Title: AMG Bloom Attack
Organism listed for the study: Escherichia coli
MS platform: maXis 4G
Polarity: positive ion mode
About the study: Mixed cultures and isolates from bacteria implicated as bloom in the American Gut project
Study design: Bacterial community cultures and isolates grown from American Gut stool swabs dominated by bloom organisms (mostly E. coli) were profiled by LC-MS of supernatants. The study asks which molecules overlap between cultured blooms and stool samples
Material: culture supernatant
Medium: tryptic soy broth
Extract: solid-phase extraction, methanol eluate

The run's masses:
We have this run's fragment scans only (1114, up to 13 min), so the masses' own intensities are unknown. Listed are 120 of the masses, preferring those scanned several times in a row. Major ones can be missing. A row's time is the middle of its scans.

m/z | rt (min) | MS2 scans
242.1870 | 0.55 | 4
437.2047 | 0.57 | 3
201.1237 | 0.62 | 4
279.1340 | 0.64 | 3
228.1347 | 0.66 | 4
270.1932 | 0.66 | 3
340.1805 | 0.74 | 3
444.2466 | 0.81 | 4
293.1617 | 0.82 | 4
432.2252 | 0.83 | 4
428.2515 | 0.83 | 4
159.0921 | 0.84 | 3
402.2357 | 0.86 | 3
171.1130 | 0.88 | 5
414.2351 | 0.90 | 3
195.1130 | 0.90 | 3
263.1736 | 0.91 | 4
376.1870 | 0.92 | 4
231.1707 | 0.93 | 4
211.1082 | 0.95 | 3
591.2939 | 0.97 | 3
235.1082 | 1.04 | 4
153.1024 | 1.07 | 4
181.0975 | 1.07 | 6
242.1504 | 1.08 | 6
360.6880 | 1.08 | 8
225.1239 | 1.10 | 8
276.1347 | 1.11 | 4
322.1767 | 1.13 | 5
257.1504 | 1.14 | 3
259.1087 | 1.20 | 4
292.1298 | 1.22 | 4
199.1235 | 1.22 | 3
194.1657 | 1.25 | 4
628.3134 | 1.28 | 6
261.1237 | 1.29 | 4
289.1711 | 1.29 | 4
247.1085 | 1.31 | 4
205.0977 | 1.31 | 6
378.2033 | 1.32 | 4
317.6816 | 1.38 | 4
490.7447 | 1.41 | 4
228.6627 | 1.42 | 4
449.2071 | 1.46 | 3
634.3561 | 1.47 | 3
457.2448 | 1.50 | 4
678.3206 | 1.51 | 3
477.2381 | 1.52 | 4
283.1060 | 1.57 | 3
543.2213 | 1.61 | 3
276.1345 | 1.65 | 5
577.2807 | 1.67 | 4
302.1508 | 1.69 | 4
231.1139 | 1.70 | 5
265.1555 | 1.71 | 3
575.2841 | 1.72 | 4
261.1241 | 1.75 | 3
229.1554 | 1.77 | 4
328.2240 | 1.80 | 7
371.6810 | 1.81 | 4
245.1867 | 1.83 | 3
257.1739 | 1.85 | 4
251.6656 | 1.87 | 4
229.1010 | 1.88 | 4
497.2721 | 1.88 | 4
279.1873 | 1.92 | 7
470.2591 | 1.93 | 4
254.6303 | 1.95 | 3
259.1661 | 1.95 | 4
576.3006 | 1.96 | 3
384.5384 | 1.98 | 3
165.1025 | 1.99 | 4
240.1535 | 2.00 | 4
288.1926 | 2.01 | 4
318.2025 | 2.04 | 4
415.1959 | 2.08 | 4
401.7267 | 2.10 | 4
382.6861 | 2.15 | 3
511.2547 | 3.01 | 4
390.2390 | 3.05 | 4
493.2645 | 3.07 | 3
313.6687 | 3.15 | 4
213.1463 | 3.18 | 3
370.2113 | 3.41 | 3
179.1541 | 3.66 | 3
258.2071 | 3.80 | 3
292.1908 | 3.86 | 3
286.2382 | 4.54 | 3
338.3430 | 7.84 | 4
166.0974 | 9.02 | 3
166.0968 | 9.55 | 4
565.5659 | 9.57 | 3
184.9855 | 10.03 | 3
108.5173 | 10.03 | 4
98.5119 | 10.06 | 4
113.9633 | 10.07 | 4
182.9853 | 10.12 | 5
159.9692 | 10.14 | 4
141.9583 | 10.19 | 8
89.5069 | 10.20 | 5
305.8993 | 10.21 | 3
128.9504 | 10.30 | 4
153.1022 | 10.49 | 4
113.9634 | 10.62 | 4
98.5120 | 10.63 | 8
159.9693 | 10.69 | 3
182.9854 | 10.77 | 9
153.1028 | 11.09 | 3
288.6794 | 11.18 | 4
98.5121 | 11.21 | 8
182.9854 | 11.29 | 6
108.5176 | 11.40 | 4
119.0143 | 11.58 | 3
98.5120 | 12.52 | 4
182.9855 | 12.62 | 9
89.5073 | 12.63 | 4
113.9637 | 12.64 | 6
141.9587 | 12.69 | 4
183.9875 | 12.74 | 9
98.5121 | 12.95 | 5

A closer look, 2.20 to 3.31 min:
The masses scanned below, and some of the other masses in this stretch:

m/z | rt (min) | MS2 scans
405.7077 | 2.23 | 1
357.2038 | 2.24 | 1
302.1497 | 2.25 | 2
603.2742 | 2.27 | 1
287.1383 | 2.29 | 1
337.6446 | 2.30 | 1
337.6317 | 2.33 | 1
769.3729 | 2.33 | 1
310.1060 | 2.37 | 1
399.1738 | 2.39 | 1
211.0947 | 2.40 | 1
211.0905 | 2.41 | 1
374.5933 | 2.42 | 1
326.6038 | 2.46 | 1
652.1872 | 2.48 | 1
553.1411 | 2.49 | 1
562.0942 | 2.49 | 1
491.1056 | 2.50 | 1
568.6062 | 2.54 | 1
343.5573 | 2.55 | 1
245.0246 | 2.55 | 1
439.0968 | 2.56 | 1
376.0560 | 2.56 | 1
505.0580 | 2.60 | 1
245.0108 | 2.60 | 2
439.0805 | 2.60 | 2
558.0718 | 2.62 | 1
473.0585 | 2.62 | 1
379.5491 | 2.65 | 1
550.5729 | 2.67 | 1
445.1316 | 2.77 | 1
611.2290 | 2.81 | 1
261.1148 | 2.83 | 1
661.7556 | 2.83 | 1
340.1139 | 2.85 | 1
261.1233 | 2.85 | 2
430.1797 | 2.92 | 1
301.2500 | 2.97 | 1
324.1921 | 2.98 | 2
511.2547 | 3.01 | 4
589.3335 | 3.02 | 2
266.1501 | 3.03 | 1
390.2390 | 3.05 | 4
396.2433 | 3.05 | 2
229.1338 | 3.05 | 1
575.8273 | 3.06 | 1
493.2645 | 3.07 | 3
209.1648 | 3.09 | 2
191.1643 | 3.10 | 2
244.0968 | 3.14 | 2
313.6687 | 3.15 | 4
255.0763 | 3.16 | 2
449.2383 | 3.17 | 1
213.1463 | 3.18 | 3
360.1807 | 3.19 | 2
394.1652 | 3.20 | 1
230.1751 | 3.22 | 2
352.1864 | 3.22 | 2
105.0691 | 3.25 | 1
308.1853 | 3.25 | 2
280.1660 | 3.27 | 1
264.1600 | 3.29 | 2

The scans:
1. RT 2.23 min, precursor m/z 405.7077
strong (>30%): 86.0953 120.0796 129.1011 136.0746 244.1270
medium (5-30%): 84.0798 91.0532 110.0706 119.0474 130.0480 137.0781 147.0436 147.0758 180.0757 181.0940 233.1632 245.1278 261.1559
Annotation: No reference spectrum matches. No confident formula. Small ions: 86.0953 C5H12N+, 84.0798 C5H10N+.

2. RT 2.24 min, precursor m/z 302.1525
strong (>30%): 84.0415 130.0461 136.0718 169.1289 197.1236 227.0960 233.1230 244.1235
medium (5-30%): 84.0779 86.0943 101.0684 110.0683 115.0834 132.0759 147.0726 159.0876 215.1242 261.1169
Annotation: Best ion formula, uncertain: C16H20N3O3+. This scan alone may not settle the call. Much of the strong signal is not assigned to this ion.

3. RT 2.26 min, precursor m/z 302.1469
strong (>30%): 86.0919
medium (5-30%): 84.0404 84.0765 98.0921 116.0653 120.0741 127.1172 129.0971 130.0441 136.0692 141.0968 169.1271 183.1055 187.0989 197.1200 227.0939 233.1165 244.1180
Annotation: Best ion formula, uncertain: C16H20N3O3+. This scan alone may not settle the call. Much of the strong signal is not assigned to this ion.

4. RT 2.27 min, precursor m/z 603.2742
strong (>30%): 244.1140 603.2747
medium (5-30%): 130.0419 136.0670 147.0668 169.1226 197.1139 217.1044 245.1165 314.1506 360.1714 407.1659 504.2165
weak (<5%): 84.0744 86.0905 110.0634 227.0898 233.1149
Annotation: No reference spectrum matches. Tentative formulas, best first: C31H43N2O8S+ 0.10.

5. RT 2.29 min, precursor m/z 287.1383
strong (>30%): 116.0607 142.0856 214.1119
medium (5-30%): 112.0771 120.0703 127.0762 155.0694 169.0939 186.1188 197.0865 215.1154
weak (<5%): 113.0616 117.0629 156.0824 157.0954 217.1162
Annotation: Best ion formula, uncertain: C16H19N2O3+. This ion alone may not settle the call.
Annotated peaks:
  155.0694 = C8H11O3+ loss of C8H8N2
  142.0856 = C7H12NO2+ loss of C9H7NO
  127.0762 = C7H11O2+ loss of C9H8N2O
  112.0771 = C6H10NO+ loss of C10H9NO2

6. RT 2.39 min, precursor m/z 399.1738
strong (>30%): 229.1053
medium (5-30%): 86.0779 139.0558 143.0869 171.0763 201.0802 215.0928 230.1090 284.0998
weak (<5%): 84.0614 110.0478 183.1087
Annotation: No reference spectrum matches. Tentative formulas, best first: C22H27N2O3S+ 0.43.

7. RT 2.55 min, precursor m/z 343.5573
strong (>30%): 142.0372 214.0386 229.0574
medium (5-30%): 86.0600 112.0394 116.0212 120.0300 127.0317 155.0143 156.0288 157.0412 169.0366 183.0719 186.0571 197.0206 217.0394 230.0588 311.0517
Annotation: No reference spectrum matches. No confident formula. Small ions: 86.0600 C4H8NO+.

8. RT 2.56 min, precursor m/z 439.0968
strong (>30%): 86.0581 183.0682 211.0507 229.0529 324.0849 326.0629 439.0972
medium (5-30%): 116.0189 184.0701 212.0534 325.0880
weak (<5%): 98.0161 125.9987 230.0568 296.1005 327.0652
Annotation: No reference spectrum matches. No confident formula.

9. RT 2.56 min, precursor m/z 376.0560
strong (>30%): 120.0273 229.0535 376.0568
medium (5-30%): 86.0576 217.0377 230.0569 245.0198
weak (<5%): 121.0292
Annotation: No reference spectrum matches. No confident formula.

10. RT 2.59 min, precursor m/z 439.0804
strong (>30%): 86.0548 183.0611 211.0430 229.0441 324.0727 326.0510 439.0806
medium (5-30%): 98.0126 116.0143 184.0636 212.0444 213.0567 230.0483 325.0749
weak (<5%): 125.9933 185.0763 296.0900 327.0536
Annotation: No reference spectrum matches. Tentative formulas, best first: C18H19N2O9S+ 0.13.

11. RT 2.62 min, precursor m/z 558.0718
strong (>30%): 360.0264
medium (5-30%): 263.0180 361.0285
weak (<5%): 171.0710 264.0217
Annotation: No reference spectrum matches. Tentative formulas, best first: C25H20NO12S+ 0.15.

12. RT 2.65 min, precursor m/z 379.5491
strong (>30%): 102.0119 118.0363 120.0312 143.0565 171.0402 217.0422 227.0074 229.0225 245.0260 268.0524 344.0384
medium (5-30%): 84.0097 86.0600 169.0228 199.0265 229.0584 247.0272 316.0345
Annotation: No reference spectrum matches. No confident formula. Small ions: 169.0228 C6H5N2O4+, 86.0600 C4H8NO+, 84.0097 C3H2NO2+.

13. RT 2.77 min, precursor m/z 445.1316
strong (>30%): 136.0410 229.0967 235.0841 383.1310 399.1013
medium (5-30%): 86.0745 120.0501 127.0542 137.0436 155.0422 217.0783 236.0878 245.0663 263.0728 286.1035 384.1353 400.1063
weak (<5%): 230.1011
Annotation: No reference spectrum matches. No confident formula.

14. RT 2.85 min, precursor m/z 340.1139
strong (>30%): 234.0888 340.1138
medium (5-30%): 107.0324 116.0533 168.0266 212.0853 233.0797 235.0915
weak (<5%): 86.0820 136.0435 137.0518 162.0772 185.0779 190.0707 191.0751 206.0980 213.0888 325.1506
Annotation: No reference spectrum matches. Tentative formulas, best first: C15H19FN3O3S+ 0.46. Small ions: 107.0324 C3H7O4+.

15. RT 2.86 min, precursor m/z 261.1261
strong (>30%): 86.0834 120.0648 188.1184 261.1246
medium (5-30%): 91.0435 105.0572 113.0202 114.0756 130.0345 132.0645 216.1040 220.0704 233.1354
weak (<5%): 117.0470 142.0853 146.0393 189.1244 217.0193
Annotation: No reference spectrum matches. Tentative formulas, best first: C14H17N2O3+ 0.09. Small ions: 132.0645 C5H10NO3+, 120.0648 C4H10NO3+.

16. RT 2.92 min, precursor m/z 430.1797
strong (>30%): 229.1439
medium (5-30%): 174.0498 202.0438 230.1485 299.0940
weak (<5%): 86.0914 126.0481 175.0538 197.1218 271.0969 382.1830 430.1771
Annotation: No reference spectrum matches. Tentative formulas, best first: C22H28N3O4S+ 0.27.

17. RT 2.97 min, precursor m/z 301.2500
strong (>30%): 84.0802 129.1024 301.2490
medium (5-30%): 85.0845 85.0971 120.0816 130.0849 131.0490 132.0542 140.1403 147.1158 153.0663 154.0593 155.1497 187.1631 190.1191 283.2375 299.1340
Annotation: Tentatively Lys-C10:0, CCCCCCCCCC(=O)NC(CCCCN)C(=O)O or a related isomer (C16H32N2O3, [M+H]+). Class: Carboxylic acids and derivatives.
Annotated peaks:
  301.2490 = C16H33N2O3+ precursor
  283.2375 = C16H31N2O2+ loss of H2O
  147.1158 = C11H15+
  131.0490 = C9H7O+
  130.0849 = C6H12NO2+ loss of C10H21NO
  129.1024 = C6H13N2O+ loss of C10H20O2
  120.0816 = C8H10N+
  84.0802 = C5H10N+
Possible structures for C16H32N2O3 [M+H]+ (probability):
  0.15 Lys-C10:0, CCCCCCCCCC(=O)NC(CCCCN)C(=O)O
  0.05 C10:0 N-Acyl Lysine, CCCCCCCCCC(=O)NCCCCC(N)C(=O)O
  0.80 something else

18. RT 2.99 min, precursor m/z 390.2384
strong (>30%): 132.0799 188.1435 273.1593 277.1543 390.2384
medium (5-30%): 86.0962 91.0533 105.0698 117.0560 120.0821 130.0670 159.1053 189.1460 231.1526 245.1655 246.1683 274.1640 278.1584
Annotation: Best ion formula, uncertain: C21H32N3O4+.
Annotated peaks:
  390.2384 = C21H32N3O4+ precursor
  277.1543 = C15H21N2O3+ loss of C6H11NO
  273.1593 = C16H21N2O2+ loss of C5H11NO2
  245.1655 = C15H21N2O+ loss of C6H11NO3
  188.1435 = C13H18N+
  132.0799 = C9H10N+
  120.0821 = C8H10N+
  117.0560 = C5H9O3+
  105.0698 = C8H9+
  91.0533 = C7H7+
  86.0962 = C5H12N+

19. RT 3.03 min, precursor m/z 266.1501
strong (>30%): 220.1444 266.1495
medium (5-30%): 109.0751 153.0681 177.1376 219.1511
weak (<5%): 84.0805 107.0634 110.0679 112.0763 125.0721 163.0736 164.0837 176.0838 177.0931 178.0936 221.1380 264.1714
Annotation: Best ion formula, uncertain: C13H20N3O3+. Class: Carboxylic acids and derivatives.
Annotated peaks:
  266.1495 = C13H20N3O3+ precursor
  220.1444 = C12H18N3O+ loss of CH2O2
  177.1376 = C11H17N2+ loss of C2H3NO3
  125.0721 = C6H9N2O+ loss of C7H11NO2
  112.0763 = C6H10NO+ loss of C7H10N2O2
  109.0751 = C6H9N2+ loss of C7H11NO3
  84.0805 = C5H10N+ loss of C8H10N2O3

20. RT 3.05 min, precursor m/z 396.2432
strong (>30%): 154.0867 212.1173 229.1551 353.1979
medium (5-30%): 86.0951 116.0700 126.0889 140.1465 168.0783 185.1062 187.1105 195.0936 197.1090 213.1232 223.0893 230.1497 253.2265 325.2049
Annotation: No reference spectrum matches. No confident formula. Small ions: 116.0700 C5H10NO2+, 86.0951 C5H12N+.

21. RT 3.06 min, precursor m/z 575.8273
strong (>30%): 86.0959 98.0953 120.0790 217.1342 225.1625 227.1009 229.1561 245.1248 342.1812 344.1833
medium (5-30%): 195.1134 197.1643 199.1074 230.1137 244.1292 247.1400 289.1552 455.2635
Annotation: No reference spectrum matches. No confident formula. Small ions: 98.0953 C6H12N+, 86.0959 C5H12N+.

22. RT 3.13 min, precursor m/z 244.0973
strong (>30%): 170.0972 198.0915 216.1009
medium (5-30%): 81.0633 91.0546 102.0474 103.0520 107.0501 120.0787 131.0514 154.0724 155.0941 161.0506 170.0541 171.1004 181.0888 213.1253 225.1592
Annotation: Likely formula C14H13NO3 ([M+H]+, ion C14H14NO3+).
Annotated peaks:
  216.1009 = C13H14NO2+ loss of CO
  198.0915 = C13H12NO+ loss of CH2O2
  170.0972 = C12H12N+ loss of C2H2O3
  107.0501 = C7H7O+ loss of C7H7NO2
  91.0546 = C7H7+ loss of C7H7NO3

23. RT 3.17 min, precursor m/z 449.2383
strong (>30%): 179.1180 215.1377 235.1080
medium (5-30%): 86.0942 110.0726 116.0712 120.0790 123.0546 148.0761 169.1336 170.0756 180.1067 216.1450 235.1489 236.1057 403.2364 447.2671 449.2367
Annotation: Likely formula C22H32N4O6 ([M+H]+, ion C22H33N4O6+).
Annotated peaks:
  449.2367 = C22H33N4O6+ precursor
  403.2364 = C21H31N4O4+ loss of CH2O2
  235.1489 = C18H19+
  235.1080 = C12H15N2O3+
  215.1377 = C10H19N2O3+
  179.1180 = C10H15N2O+
  170.0756 = C3H12N3O5+
  169.1336 = C9H17N2O+
  148.0761 = C9H10NO+
  123.0546 = C6H7N2O+
  116.0712 = C5H10NO2+

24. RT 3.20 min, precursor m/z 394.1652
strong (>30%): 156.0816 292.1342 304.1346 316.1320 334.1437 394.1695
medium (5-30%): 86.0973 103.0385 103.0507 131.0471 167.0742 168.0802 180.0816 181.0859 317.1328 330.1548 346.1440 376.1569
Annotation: Best ion formula, uncertain: C23H24NO5+.
Annotated peaks:
  394.1695 = C23H24NO5+ precursor
  376.1569 = C23H22NO4+ loss of H2O
  346.1440 = C22H20NO3+ loss of CH4O2
  334.1437 = C21H20NO3+ loss of C2H4O2
  316.1320 = C21H18NO2+ loss of C2H6O3
  304.1346 = C20H18NO2+ loss of C3H6O3
  292.1342 = C19H18NO2+ loss of C4H6O3
  181.0859 = C10H13O3+
  180.0816 = C13H10N+
  168.0802 = C12H10N+
  156.0816 = C11H10N+
  103.0385 = C4H7O3+
  86.0973 = C5H12N+

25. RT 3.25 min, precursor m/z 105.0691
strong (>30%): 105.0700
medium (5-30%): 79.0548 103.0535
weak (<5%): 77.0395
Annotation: The ion is C8H9+.
Annotated peaks:
  105.0700 = C8H9+ precursor
  79.0548 = C6H7+ loss of C2H2
  77.0395 = C6H5+ loss of C2H4

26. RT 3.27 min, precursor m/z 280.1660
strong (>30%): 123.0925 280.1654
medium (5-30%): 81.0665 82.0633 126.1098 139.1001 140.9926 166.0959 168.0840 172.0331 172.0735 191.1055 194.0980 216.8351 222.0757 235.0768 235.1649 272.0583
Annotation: Best ion formula, uncertain: C14H22N3O3+. This scan alone may not settle the call.

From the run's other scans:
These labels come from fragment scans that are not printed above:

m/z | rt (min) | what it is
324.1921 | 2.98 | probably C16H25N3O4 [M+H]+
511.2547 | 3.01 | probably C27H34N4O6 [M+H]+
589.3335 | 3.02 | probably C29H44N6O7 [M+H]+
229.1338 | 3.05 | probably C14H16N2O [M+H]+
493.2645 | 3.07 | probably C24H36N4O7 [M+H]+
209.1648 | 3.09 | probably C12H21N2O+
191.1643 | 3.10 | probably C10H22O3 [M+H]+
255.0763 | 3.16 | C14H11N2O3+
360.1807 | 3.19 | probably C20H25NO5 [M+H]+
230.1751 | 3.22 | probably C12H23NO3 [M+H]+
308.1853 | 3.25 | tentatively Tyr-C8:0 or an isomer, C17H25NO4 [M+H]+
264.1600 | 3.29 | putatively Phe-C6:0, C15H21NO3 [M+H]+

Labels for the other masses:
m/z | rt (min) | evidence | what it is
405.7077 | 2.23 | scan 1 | unknown
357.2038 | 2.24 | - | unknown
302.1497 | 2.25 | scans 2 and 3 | tentatively C16H20N3O3+ (the spectrum may be mixed)
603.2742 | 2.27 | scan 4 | unknown
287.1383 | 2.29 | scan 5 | tentatively C16H19N2O3+
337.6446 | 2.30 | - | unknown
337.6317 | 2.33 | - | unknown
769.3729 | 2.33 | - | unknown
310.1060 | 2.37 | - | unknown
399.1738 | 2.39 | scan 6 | unknown
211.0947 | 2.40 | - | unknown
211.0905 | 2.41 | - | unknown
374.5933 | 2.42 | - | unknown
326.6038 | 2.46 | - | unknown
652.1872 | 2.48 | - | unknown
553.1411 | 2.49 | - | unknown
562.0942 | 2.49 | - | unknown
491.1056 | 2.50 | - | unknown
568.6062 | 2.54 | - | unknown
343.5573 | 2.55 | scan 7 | unknown
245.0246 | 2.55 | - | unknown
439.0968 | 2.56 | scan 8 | unknown
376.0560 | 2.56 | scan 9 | unknown
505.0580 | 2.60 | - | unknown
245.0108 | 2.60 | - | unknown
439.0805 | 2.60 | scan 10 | unknown
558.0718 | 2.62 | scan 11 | unknown
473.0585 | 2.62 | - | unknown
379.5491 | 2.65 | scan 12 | unknown
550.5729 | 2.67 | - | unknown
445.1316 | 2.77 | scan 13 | unknown
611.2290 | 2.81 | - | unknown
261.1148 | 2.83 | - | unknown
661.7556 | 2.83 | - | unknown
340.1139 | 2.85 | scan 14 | unknown
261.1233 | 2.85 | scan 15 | unknown
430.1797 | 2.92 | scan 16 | unknown
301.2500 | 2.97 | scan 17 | tentatively Lys-C10:0 or an isomer, C16H32N2O3 [M+H]+
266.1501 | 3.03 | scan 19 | tentatively C13H20N3O3+
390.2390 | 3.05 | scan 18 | tentatively C21H32N3O4+
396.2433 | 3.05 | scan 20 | unknown
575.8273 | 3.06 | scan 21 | unknown
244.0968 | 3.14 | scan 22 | probably C14H13NO3 [M+H]+
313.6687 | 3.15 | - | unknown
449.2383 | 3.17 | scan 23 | probably C22H32N4O6 [M+H]+
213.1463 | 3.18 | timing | probably [M+Na]+ of the molecule that gives 191.1643 (C10H22O3)
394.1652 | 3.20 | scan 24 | tentatively C23H24NO5+
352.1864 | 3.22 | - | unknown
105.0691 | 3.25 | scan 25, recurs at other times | C8H9+ (perhaps background, or a peak's tail)
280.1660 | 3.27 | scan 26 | tentatively C14H22N3O3+

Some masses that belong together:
- At 3.10 min, 2 masses probably come from one molecule, C10H22O3: 191.1643 [M+H]+ and 213.1463 [M+Na]+.